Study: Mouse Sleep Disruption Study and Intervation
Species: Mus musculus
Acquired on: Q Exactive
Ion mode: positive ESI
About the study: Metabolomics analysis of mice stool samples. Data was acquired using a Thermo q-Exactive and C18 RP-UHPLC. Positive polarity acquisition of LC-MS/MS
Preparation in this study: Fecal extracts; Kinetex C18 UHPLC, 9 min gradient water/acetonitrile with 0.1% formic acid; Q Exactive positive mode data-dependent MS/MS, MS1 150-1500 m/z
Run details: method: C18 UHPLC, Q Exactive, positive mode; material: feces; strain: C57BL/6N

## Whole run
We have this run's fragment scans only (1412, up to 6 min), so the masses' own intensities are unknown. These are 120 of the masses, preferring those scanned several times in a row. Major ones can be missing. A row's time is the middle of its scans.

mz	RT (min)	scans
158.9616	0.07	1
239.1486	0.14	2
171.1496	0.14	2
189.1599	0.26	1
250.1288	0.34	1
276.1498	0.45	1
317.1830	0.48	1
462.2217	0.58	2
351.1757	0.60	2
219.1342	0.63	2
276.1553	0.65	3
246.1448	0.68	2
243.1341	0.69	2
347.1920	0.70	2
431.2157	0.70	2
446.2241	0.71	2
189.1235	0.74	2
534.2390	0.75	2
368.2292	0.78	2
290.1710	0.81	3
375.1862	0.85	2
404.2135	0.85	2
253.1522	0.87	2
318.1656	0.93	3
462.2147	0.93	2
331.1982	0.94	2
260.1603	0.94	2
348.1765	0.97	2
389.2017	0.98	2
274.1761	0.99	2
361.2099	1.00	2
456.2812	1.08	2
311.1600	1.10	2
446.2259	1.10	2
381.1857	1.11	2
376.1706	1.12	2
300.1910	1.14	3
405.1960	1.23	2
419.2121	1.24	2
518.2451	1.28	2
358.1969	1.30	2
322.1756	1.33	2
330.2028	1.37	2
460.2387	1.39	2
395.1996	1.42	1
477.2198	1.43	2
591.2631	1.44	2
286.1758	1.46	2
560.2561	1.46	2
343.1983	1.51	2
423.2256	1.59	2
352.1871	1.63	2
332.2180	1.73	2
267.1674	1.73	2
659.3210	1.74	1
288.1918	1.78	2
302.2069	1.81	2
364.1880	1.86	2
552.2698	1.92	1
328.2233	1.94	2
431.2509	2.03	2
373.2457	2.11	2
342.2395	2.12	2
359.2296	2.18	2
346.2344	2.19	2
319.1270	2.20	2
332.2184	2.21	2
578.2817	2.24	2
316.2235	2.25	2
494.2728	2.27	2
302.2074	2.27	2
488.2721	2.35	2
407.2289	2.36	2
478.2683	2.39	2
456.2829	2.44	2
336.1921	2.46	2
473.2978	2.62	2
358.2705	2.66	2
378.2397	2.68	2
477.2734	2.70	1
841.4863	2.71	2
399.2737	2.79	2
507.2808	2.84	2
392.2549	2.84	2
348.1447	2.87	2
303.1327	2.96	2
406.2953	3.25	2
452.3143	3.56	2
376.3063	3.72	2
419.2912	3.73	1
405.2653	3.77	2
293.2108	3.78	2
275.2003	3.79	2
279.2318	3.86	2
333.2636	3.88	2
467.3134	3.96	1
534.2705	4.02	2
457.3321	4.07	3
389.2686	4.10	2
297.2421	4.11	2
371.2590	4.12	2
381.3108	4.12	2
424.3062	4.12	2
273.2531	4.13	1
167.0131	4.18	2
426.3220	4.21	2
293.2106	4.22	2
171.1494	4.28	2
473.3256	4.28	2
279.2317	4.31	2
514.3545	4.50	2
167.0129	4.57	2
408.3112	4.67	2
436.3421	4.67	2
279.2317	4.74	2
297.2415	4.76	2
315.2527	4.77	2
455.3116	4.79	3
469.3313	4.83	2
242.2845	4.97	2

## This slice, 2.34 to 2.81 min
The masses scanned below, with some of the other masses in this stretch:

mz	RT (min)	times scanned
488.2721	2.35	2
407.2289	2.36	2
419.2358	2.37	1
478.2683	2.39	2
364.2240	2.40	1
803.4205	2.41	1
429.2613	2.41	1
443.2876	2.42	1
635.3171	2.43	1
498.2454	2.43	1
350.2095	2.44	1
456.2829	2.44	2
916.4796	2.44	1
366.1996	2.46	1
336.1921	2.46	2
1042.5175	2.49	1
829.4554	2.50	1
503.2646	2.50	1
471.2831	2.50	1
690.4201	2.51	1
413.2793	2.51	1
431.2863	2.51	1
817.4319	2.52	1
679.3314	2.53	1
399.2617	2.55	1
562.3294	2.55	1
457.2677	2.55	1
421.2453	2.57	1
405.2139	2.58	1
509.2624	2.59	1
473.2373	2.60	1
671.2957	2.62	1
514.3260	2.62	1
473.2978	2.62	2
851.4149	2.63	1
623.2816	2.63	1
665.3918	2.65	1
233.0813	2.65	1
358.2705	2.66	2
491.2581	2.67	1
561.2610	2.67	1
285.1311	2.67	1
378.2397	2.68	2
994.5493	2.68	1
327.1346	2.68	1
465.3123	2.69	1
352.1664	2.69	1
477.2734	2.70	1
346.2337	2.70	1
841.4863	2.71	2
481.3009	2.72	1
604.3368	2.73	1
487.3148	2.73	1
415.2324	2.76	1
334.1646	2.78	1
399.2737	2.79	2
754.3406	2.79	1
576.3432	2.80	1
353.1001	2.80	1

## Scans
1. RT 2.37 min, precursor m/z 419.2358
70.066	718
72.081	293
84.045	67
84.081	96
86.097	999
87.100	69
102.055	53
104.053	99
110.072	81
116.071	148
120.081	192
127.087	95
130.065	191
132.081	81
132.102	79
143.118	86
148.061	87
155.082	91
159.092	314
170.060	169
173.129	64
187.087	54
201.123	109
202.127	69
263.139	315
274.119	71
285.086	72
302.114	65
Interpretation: Low-mass fragments fit 132.081 C9H10N+, 130.065 C9H8N+, 116.071 C5H10NO2+, 102.055 C4H8NO2+, 86.097 C5H12N+, 84.081 C5H10N+, 84.045 C4H6NO+, 72.081 C4H10N+, 70.066 C4H8N+. Possible markers: 130.065 (indole methylene), 86.097 (leucine or isoleucine immonium), 70.066 (proline immonium). Candidate ion formulas, none certain: C23H35N2O3S+, score 0.25.

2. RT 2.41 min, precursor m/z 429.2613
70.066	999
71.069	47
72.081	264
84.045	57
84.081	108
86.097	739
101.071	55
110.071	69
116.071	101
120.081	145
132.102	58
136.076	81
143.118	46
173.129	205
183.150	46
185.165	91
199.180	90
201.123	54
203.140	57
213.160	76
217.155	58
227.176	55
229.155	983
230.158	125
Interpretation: Low-mass fragments fit 116.071 C5H10NO2+, 101.071 C4H9N2O+, 86.097 C5H12N+, 84.081 C5H10N+, 84.045 C4H6NO+, 72.081 C4H10N+, 70.066 C4H8N+. Possible markers: 86.097 (leucine or isoleucine immonium), 70.066 (proline immonium).

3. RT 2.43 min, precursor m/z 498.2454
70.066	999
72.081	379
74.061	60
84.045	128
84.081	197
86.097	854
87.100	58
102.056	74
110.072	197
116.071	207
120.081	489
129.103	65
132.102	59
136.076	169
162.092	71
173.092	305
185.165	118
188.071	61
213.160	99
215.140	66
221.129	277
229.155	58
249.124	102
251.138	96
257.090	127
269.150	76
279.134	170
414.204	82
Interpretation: Low-mass fragments fit 116.071 C5H10NO2+, 102.056 C4H8NO2+, 86.097 C5H12N+, 84.081 C5H10N+, 84.045 C4H6NO+, 74.061 C3H8NO+, 72.081 C4H10N+, 70.066 C4H8N+. Possible markers: 86.097 (leucine or isoleucine immonium), 84.081 (lysine or pipecolate immonium), 70.066 (proline immonium).

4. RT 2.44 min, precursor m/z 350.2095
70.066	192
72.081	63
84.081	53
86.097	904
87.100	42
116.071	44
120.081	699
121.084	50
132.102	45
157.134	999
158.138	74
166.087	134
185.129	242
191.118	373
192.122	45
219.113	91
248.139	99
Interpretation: Ion C18H28N3O4+, likely [M+H]+ of C18H27N3O4; structure open. Confidence 0.96.
Structure candidates for C18H27N3O4 [M+H]+, most likely first:
  0.16 Ala-Phe-Leu, CC(C)CC(NC(=O)C(Cc1ccccc1)NC(=O)C(C)N)C(=O)O
  0.12 Ala-Phe-Ile, CCC(C)C(NC(=O)C(Cc1ccccc1)NC(=O)C(C)N)C(=O)O
  0.72 not listed
Annotated peaks:
  m/z 70.066 C4H8N+
  m/z 72.081 C4H10N+
  m/z 84.081 C5H10N+
  m/z 86.097 C5H12N+
  m/z 116.071 C5H10NO2+
  m/z 132.102 C6H14NO2+
  m/z 157.134 C8H17N2O+
  m/z 166.087 C9H12NO2+
  m/z 185.129 C9H17N2O2+
  m/z 191.118 C11H15N2O+
  m/z 219.113 C12H15N2O2+
  m/z 248.139 C13H18N3O2+

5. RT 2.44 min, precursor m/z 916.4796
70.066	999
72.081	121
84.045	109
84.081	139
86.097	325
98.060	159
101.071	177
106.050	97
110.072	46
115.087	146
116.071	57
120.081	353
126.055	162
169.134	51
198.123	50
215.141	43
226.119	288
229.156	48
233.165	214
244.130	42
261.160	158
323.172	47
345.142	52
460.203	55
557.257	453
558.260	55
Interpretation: Low-mass fragments fit 116.071 C5H10NO2+, 115.087 C5H11N2O+, 106.050 C3H8NO3+, 101.071 C4H9N2O+, 86.097 C5H12N+, 84.081 C5H10N+, 84.045 C4H6NO+, 72.081 C4H10N+, 70.066 C4H8N+. Possible markers: 86.097 (leucine or isoleucine immonium), 70.066 (proline immonium).

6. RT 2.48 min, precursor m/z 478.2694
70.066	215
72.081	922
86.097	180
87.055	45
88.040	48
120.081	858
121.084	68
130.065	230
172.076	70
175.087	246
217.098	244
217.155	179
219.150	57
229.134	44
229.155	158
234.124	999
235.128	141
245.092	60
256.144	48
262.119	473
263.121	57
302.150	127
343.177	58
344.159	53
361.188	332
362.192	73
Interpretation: Ion C23H36N5O6+, likely [M+H]+ of C23H35N5O6; structure open. Confidence 0.96. Class: Polypeptides.
Structure candidates for C23H35N5O6 [M+H]+, most likely first:
  0.22 CC(C)C(NC(=O)C(NC(=O)C(Cc1ccccc1)NC(=O)C(N)CC(N)=O)C(C)C)C(=O)O (in silico)
  0.78 not listed
Annotated peaks:
  m/z 70.066 C4H8N+
  m/z 72.081 C4H10N+
  m/z 86.097 C5H12N+
  m/z 87.055 C3H7N2O+
  m/z 88.040 C3H6NO2+
  m/z 130.065 C9H8N+
  m/z 172.076 C11H10NO+
  m/z 175.087 C10H11N2O+
  m/z 217.098 C12H13N2O2+
  m/z 217.155 C10H21N2O3+
  m/z 219.150 C13H19N2O+
  m/z 229.134 C14H17N2O+
  m/z 229.155 C11H21N2O3+
  m/z 234.124 C12H16N3O2+
  m/z 245.092 C13H13N2O3+
  m/z 256.144 C15H18N3O+
  m/z 262.119 C13H16N3O3+
  m/z 302.150 C16H20N3O3+
  m/z 343.177 C18H23N4O3+
  m/z 361.188 C18H25N4O4+

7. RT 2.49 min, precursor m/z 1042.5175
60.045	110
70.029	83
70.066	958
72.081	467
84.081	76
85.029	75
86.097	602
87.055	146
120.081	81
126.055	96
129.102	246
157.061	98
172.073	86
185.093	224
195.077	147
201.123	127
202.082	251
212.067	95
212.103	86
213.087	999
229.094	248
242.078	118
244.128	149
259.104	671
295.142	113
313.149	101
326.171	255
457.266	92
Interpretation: Low-mass fragments fit 87.055 C3H7N2O+, 86.097 C5H12N+, 85.029 C4H5O2+, 84.081 C5H10N+, 72.081 C4H10N+, 70.066 C4H8N+, 70.029 C3H4NO+, 60.045 C2H6NO+. Possible markers: 86.097 (leucine or isoleucine immonium), 70.066 (proline immonium).

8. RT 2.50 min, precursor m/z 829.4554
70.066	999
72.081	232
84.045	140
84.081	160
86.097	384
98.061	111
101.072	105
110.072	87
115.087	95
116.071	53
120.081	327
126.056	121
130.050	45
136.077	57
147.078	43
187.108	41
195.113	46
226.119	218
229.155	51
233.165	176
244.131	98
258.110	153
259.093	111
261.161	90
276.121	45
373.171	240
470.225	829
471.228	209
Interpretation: Low-mass fragments fit 136.077 C8H10NO+, 126.056 C6H8NO2+, 116.071 C5H10NO2+, 115.087 C5H11N2O+, 101.072 C4H9N2O+, 98.061 C5H8NO+, 86.097 C5H12N+, 84.081 C5H10N+, 84.045 C4H6NO+, 72.081 C4H10N+, 70.066 C4H8N+. Possible markers: 86.097 (leucine or isoleucine immonium), 84.081 (lysine or pipecolate immonium), 70.066 (proline immonium).

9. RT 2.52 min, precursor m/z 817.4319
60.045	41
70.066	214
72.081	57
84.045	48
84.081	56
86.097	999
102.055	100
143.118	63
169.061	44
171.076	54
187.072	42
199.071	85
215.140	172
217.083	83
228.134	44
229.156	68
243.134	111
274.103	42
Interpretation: Low-mass fragments fit 102.055 C4H8NO2+, 86.097 C5H12N+, 84.081 C5H10N+, 72.081 C4H10N+, 70.066 C4H8N+. Possible markers: 86.097 (leucine or isoleucine immonium), 70.066 (proline immonium).

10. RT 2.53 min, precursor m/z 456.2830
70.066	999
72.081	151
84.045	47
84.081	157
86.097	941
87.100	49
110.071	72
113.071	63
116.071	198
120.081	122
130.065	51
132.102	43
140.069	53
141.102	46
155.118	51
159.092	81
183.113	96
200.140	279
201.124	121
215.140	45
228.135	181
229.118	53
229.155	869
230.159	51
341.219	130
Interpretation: Ion C21H38N5O6+, likely [M+H]+ of C21H37N5O6; structure open. Confidence 0.97. Class: Polypeptides.
Annotated peaks:
  m/z 70.066 C4H8N+
  m/z 72.081 C4H10N+
  m/z 84.045 C4H6NO+
  m/z 84.081 C5H10N+
  m/z 86.097 C5H12N+
  m/z 110.071 C5H8N3+
  m/z 113.071 C5H9N2O+
  m/z 116.071 C5H10NO2+
  m/z 130.065 C9H8N+
  m/z 132.102 C6H14NO2+
  m/z 141.102 C7H13N2O+
  m/z 155.118 C8H15N2O+
  m/z 159.092 C10H11N2+
  m/z 183.113 C9H15N2O2+
  m/z 200.140 C9H18N3O2+
  m/z 201.124 C9H17N2O3+
  m/z 215.140 C10H19N2O3+
  m/z 228.135 C10H18N3O3+
  m/z 229.118 C10H17N2O4+
  m/z 229.155 C11H21N2O3+
  m/z 341.219 C16H29N4O4+

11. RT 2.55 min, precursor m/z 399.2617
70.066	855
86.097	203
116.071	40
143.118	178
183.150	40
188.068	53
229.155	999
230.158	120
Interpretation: Tentatively CCC(C)C(NC(=O)C1CCCN1C(=O)C(NC(=O)C(C)N)C(C)C)C(=O)O or a related isomer (C19H34N4O5, [M+H]+). Confidence 0.52.
Structure candidates for C19H34N4O5 [M+H]+, most likely first:
  0.36 CCC(C)C(NC(=O)C1CCCN1C(=O)C(NC(=O)C(C)N)C(C)C)C(=O)O
  0.03 CC(C)CC(NC(=O)C1CCCN1C(=O)C(NC(=O)C(C)N)C(C)C)C(=O)O (in silico)
  0.61 not listed
Annotated peaks:
  m/z 70.066 C4H8N+
  m/z 86.097 C5H12N+
  m/z 116.071 C5H10NO2+
  m/z 143.118 C7H15N2O+
  m/z 183.150 C10H19N2O+
  m/z 229.155 C11H21N2O3+

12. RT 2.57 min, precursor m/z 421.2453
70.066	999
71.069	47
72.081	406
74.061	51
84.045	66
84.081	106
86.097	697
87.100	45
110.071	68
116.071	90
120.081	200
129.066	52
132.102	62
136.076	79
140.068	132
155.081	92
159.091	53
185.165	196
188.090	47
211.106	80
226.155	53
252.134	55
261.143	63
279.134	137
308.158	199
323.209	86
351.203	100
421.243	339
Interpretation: Appears at about the same time as scan 11, and the two masses fit one molecule, C19H34N4O5, as [M+H]+ there and [M+Na]+ here. That would make the ion C19H34N4NaO5+.
Annotated peaks:
  m/z 70.066 C4H8N+
  m/z 72.081 C4H10N+
  m/z 74.061 C3H8NO+
  m/z 84.045 C4H6NO+
  m/z 84.081 C5H10N+
  m/z 86.097 C5H12N+
  m/z 110.071 C5H8N3+
  m/z 116.071 C5H10NO2+
  m/z 129.066 C5H9N2O2+
  m/z 132.102 C6H14NO2+
  m/z 136.076 C8H10NO+
  m/z 140.068 C5H11NNaO2+
  m/z 155.081 C7H11N2O2+
  m/z 159.091 C10H11N2+
  m/z 185.165 C10H21N2O+
  m/z 188.090 C6H15NNaO4+
  m/z 211.106 C8H16N2NaO3+
  m/z 308.158 C13H23N3NaO4+
  m/z 323.209 C16H27N4O3+ (C3H7NaO2 lost)
  m/z 421.243 precursor

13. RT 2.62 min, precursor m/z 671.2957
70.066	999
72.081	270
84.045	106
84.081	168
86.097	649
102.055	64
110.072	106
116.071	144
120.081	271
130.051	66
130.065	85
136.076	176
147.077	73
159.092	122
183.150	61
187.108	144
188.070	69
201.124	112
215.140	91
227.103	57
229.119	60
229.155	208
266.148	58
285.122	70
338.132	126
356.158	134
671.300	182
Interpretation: Low-mass fragments fit 130.065 C9H8N+, 130.051 C5H8NO3+, 116.071 C5H10NO2+, 102.055 C4H8NO2+, 86.097 C5H12N+, 84.081 C5H10N+, 84.045 C4H6NO+, 72.081 C4H10N+, 70.066 C4H8N+. Possible markers: 86.097 (leucine or isoleucine immonium), 84.081 (lysine or pipecolate immonium), 70.066 (proline immonium).

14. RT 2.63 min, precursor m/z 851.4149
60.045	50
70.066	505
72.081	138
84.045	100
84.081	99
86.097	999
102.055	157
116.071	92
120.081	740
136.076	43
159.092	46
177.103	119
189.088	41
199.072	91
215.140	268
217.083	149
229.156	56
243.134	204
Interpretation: Ion formula probably C46H60N4NaO10+. This ion alone may not settle the call. Confidence 0.60.
Annotated peaks:
  m/z 60.045 C2H6NO+
  m/z 70.066 C4H8N+
  m/z 72.081 C4H10N+
  m/z 84.045 C4H6NO+
  m/z 84.081 C5H10N+
  m/z 86.097 C5H12N+
  m/z 102.055 C4H8NO2+
  m/z 116.071 C5H10NO2+
  m/z 136.076 C8H10NO+
  m/z 159.092 C10H11N2+
  m/z 177.103 C10H13N2O+
  m/z 243.134 C11H19N2O4+

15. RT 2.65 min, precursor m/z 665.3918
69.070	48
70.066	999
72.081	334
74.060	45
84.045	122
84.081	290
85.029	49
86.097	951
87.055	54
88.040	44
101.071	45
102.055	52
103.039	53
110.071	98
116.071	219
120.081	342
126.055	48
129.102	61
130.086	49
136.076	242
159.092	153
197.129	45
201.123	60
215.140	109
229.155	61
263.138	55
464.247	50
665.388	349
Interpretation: Low-mass fragments fit 159.092 C10H11N2+, 116.071 C5H10NO2+, 103.039 C4H7O3+, 102.055 C4H8NO2+, 87.055 C3H7N2O+, 86.097 C5H12N+, 84.081 C5H10N+, 84.045 C4H6NO+, 72.081 C4H10N+, 70.066 C4H8N+. Possible markers: 159.092 (tryptophan immonium), 86.097 (leucine or isoleucine immonium), 84.081 (lysine or pipecolate immonium).

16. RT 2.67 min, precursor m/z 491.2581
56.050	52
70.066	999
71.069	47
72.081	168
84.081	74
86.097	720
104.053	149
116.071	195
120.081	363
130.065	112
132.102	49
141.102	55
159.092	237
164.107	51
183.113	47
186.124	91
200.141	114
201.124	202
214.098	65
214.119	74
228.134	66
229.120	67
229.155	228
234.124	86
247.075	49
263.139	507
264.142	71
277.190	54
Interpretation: Low-mass fragments fit 130.065 C9H8N+, 116.071 C5H10NO2+, 86.097 C5H12N+, 84.081 C5H10N+, 72.081 C4H10N+, 70.066 C4H8N+, 56.050 C3H6N+. Possible markers: 86.097 (leucine or isoleucine immonium), 70.066 (proline immonium). Candidate ion formulas, none certain: C26H39N2O5S+, score 0.16.

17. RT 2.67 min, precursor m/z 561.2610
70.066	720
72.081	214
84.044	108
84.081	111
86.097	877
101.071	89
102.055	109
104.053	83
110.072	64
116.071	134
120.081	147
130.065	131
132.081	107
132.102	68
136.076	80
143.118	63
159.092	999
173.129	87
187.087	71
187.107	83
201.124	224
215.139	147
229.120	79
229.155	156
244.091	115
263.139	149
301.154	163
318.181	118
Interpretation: Low-mass fragments fit 132.081 C9H10N+, 130.065 C9H8N+, 116.071 C5H10NO2+, 102.055 C4H8NO2+, 101.071 C4H9N2O+, 86.097 C5H12N+, 84.081 C5H10N+, 84.044 C4H6NO+, 72.081 C4H10N+, 70.066 C4H8N+. Possible markers: 86.097 (leucine or isoleucine immonium), 70.066 (proline immonium).

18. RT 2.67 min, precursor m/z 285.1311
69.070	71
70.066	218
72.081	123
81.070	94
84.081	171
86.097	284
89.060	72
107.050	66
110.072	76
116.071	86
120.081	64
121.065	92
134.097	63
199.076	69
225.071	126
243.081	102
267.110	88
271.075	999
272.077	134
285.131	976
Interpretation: Low-mass fragments fit 134.097 C9H12N+, 116.071 C5H10NO2+, 107.050 C7H7O+, 89.060 C4H9O2+, 86.097 C5H12N+, 84.081 C5H10N+, 81.070 C6H9+, 72.081 C4H10N+, 70.066 C4H8N+, 69.070 C5H9+. Possible markers: 86.097 (leucine or isoleucine immonium), 84.081 (lysine or pipecolate immonium), 70.066 (proline immonium).

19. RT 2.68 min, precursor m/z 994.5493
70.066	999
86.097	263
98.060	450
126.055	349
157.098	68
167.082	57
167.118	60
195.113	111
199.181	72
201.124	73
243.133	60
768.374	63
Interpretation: Low-mass fragments fit 86.097 C5H12N+, 70.066 C4H8N+. Possible markers: 86.097 (leucine or isoleucine immonium), 70.066 (proline immonium).

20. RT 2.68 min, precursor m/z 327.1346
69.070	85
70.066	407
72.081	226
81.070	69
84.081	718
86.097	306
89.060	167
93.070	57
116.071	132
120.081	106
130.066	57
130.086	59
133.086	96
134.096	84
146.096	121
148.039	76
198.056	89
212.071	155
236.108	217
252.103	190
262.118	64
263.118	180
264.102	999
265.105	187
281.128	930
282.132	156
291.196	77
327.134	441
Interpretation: Ion C18H19N2O4+, likely [M+H]+ of C18H18N2O4; structure open. Confidence 0.80.
Structure candidates for C18H18N2O4 [M+H]+, most likely first:
  0.18 NC(CCCCN1C(=O)c2cccc3cccc(c23)C1=O)C(=O)O (in silico)
  0.82 not listed
Annotated peaks:
  m/z 69.070 C5H9+
  m/z 70.066 C4H8N+
  m/z 72.081 C4H10N+
  m/z 81.070 C6H9+
  m/z 84.081 C5H10N+
  m/z 86.097 C5H12N+
  m/z 93.070 C7H9+
  m/z 116.071 C5H10NO2+
  m/z 130.066 C9H8N+
  m/z 130.086 C6H12NO2+
  m/z 134.096 C9H12N+
  m/z 146.096 C10H12N+
  m/z 148.039 C8H6NO2+
  m/z 198.056 C12H8NO2+
  m/z 212.071 C13H10NO2+
  m/z 236.108 C16H14NO+ (C2H5NO3 lost)
  m/z 252.103 C16H14NO2+ (C2H5NO2 lost)
  m/z 263.118 C17H15N2O+ (CH2O2 + H2O lost)
  m/z 264.102 C17H14NO2+ (CH5NO2 lost)
  m/z 281.128 C17H17N2O2+ (CH2O2 lost)
  m/z 327.134 precursor

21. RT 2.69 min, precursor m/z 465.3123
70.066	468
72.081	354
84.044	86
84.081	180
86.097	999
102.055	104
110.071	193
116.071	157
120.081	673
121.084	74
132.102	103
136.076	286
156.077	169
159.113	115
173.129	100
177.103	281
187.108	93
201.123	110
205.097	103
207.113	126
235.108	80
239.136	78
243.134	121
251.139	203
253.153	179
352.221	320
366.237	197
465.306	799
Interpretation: Low-mass fragments fit 116.071 C5H10NO2+, 102.055 C4H8NO2+, 86.097 C5H12N+, 84.081 C5H10N+, 84.044 C4H6NO+, 72.081 C4H10N+, 70.066 C4H8N+. Possible markers: 86.097 (leucine or isoleucine immonium), 84.081 (lysine or pipecolate immonium), 70.066 (proline immonium).

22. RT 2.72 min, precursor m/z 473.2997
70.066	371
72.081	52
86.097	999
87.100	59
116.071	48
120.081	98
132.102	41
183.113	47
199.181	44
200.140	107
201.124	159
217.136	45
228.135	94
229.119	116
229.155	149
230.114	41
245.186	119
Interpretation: Ion C22H41N4O7+, likely [M+H]+ of C22H40N4O7; structure open. Confidence 0.80.
Annotated peaks:
  m/z 70.066 C4H8N+
  m/z 72.081 C4H10N+
  m/z 86.097 C5H12N+
  m/z 116.071 C5H10NO2+
  m/z 132.102 C6H14NO2+
  m/z 183.113 C9H15N2O2+
  m/z 199.181 C11H23N2O+
  m/z 200.140 C9H18N3O2+
  m/z 201.124 C9H17N2O3+
  m/z 228.135 C10H18N3O3+
  m/z 229.119 C10H17N2O4+
  m/z 229.155 C11H21N2O3+
  m/z 230.114 C9H16N3O4+
  m/z 245.186 C12H25N2O3+

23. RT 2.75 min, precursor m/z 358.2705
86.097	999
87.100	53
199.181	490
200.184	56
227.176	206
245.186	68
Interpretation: Ion C18H36N3O4+, likely [M+H]+ of C18H35N3O4; structure open. Confidence 0.99.
Structure candidates for C18H35N3O4 [M+H]+, most likely first:
  0.15 Leu-leu-leu, CC(C)CC(N)C(=O)NC(CC(C)C)C(=O)NC(CC(C)C)C(=O)O
  0.04 Ile-Ile-Ile, CCC(C)C(N)C(=O)NC(C(=O)NC(C(=O)O)C(C)CC)C(C)CC
  0.81 not listed
Annotated peaks:
  m/z 86.097 C5H12N+
  m/z 199.181 C11H23N2O+
  m/z 227.176 C12H23N2O2+
  m/z 245.186 C12H25N2O3+

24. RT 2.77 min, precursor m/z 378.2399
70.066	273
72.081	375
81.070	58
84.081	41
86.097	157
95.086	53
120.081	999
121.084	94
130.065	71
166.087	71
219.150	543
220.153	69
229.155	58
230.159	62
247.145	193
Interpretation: Tentatively Phe-Leu-Val, CC(C)CC(NC(=O)C(N)Cc1ccccc1)C(=O)NC(C(=O)O)C(C)C or a related isomer (C20H31N3O4, [M+H]+). Confidence 0.52.
Annotated peaks:
  m/z 70.066 C4H8N+
  m/z 72.081 C4H10N+
  m/z 81.070 C6H9+
  m/z 84.081 C5H10N+
  m/z 86.097 C5H12N+
  m/z 95.086 C7H11+
  m/z 130.065 C9H8N+
  m/z 166.087 C9H12NO2+
  m/z 219.150 C13H19N2O+
  m/z 229.155 C11H21N2O3+
  m/z 247.145 C14H19N2O2+

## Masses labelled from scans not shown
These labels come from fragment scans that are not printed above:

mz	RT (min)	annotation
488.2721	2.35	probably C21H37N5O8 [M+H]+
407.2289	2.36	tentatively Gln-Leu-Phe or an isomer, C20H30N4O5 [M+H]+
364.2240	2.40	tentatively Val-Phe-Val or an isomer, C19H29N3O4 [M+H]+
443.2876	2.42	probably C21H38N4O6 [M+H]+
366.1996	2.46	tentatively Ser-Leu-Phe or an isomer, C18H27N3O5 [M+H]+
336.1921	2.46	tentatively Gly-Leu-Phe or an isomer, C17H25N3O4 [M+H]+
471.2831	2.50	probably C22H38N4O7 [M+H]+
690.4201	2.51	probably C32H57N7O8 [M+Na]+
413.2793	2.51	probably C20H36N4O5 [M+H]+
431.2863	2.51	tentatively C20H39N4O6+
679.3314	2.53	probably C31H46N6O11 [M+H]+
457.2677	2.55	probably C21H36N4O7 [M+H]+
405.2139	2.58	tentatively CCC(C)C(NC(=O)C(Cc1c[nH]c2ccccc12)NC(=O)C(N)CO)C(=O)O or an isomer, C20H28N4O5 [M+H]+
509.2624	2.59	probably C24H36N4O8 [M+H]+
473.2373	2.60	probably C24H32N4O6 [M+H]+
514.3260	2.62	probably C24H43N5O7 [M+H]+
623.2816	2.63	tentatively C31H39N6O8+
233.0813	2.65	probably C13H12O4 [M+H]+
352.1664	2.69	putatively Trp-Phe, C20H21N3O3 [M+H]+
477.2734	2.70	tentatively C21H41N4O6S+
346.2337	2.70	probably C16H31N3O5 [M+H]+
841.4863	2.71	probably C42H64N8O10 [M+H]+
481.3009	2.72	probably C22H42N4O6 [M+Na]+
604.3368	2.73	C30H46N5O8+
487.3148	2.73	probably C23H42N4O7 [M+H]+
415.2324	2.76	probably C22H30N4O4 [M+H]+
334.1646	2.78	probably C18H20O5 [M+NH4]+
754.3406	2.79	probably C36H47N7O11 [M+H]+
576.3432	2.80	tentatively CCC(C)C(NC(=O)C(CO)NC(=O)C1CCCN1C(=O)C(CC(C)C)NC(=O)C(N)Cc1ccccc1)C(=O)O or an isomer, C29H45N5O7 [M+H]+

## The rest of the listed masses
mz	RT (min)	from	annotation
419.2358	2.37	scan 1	no label
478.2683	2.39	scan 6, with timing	probably C23H35N5O6 [M+H]+, though it may just be [M+Na]+ of the molecule that gives 456.2829 (C21H37N5O6)
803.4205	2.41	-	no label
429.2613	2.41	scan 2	no label
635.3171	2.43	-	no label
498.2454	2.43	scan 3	no label
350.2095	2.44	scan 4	probably C18H27N3O4 [M+H]+
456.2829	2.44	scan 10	probably C21H37N5O6 [M+H]+
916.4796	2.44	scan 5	no label
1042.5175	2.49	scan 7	no label
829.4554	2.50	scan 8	no label
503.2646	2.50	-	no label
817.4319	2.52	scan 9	no label
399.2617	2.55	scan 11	tentatively CCC(C)C(NC(=O)C1CCCN1C(=O)C(NC(=O)C(C)N)C(C)C)C(=O)O or an isomer, C19H34N4O5 [M+H]+
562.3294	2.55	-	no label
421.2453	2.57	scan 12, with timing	probably [M+Na]+ of the molecule that gives 399.2617 (C19H34N4O5)
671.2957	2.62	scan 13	no label
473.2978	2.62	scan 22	probably C22H40N4O7 [M+H]+
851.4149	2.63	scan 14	tentatively C46H60N4NaO10+
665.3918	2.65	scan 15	no label
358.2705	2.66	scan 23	probably C18H35N3O4 [M+H]+
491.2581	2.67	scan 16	no label
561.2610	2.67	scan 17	no label
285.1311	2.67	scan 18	no label
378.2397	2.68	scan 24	tentatively Phe-Leu-Val or an isomer, C20H31N3O4 [M+H]+
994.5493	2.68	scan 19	no label
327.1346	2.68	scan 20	probably C18H18N2O4 [M+H]+
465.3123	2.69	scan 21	no label
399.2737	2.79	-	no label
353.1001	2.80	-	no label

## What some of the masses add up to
- At 2.55 min, 2 masses probably come from one molecule, tentatively CCC(C)C(NC(=O)C1CCCN1C(=O)C(NC(=O)C(C)N)C(C)C)C(=O)O or an isomer (C19H34N4O5): 399.2617 [M+H]+ and 421.2453 [M+Na]+.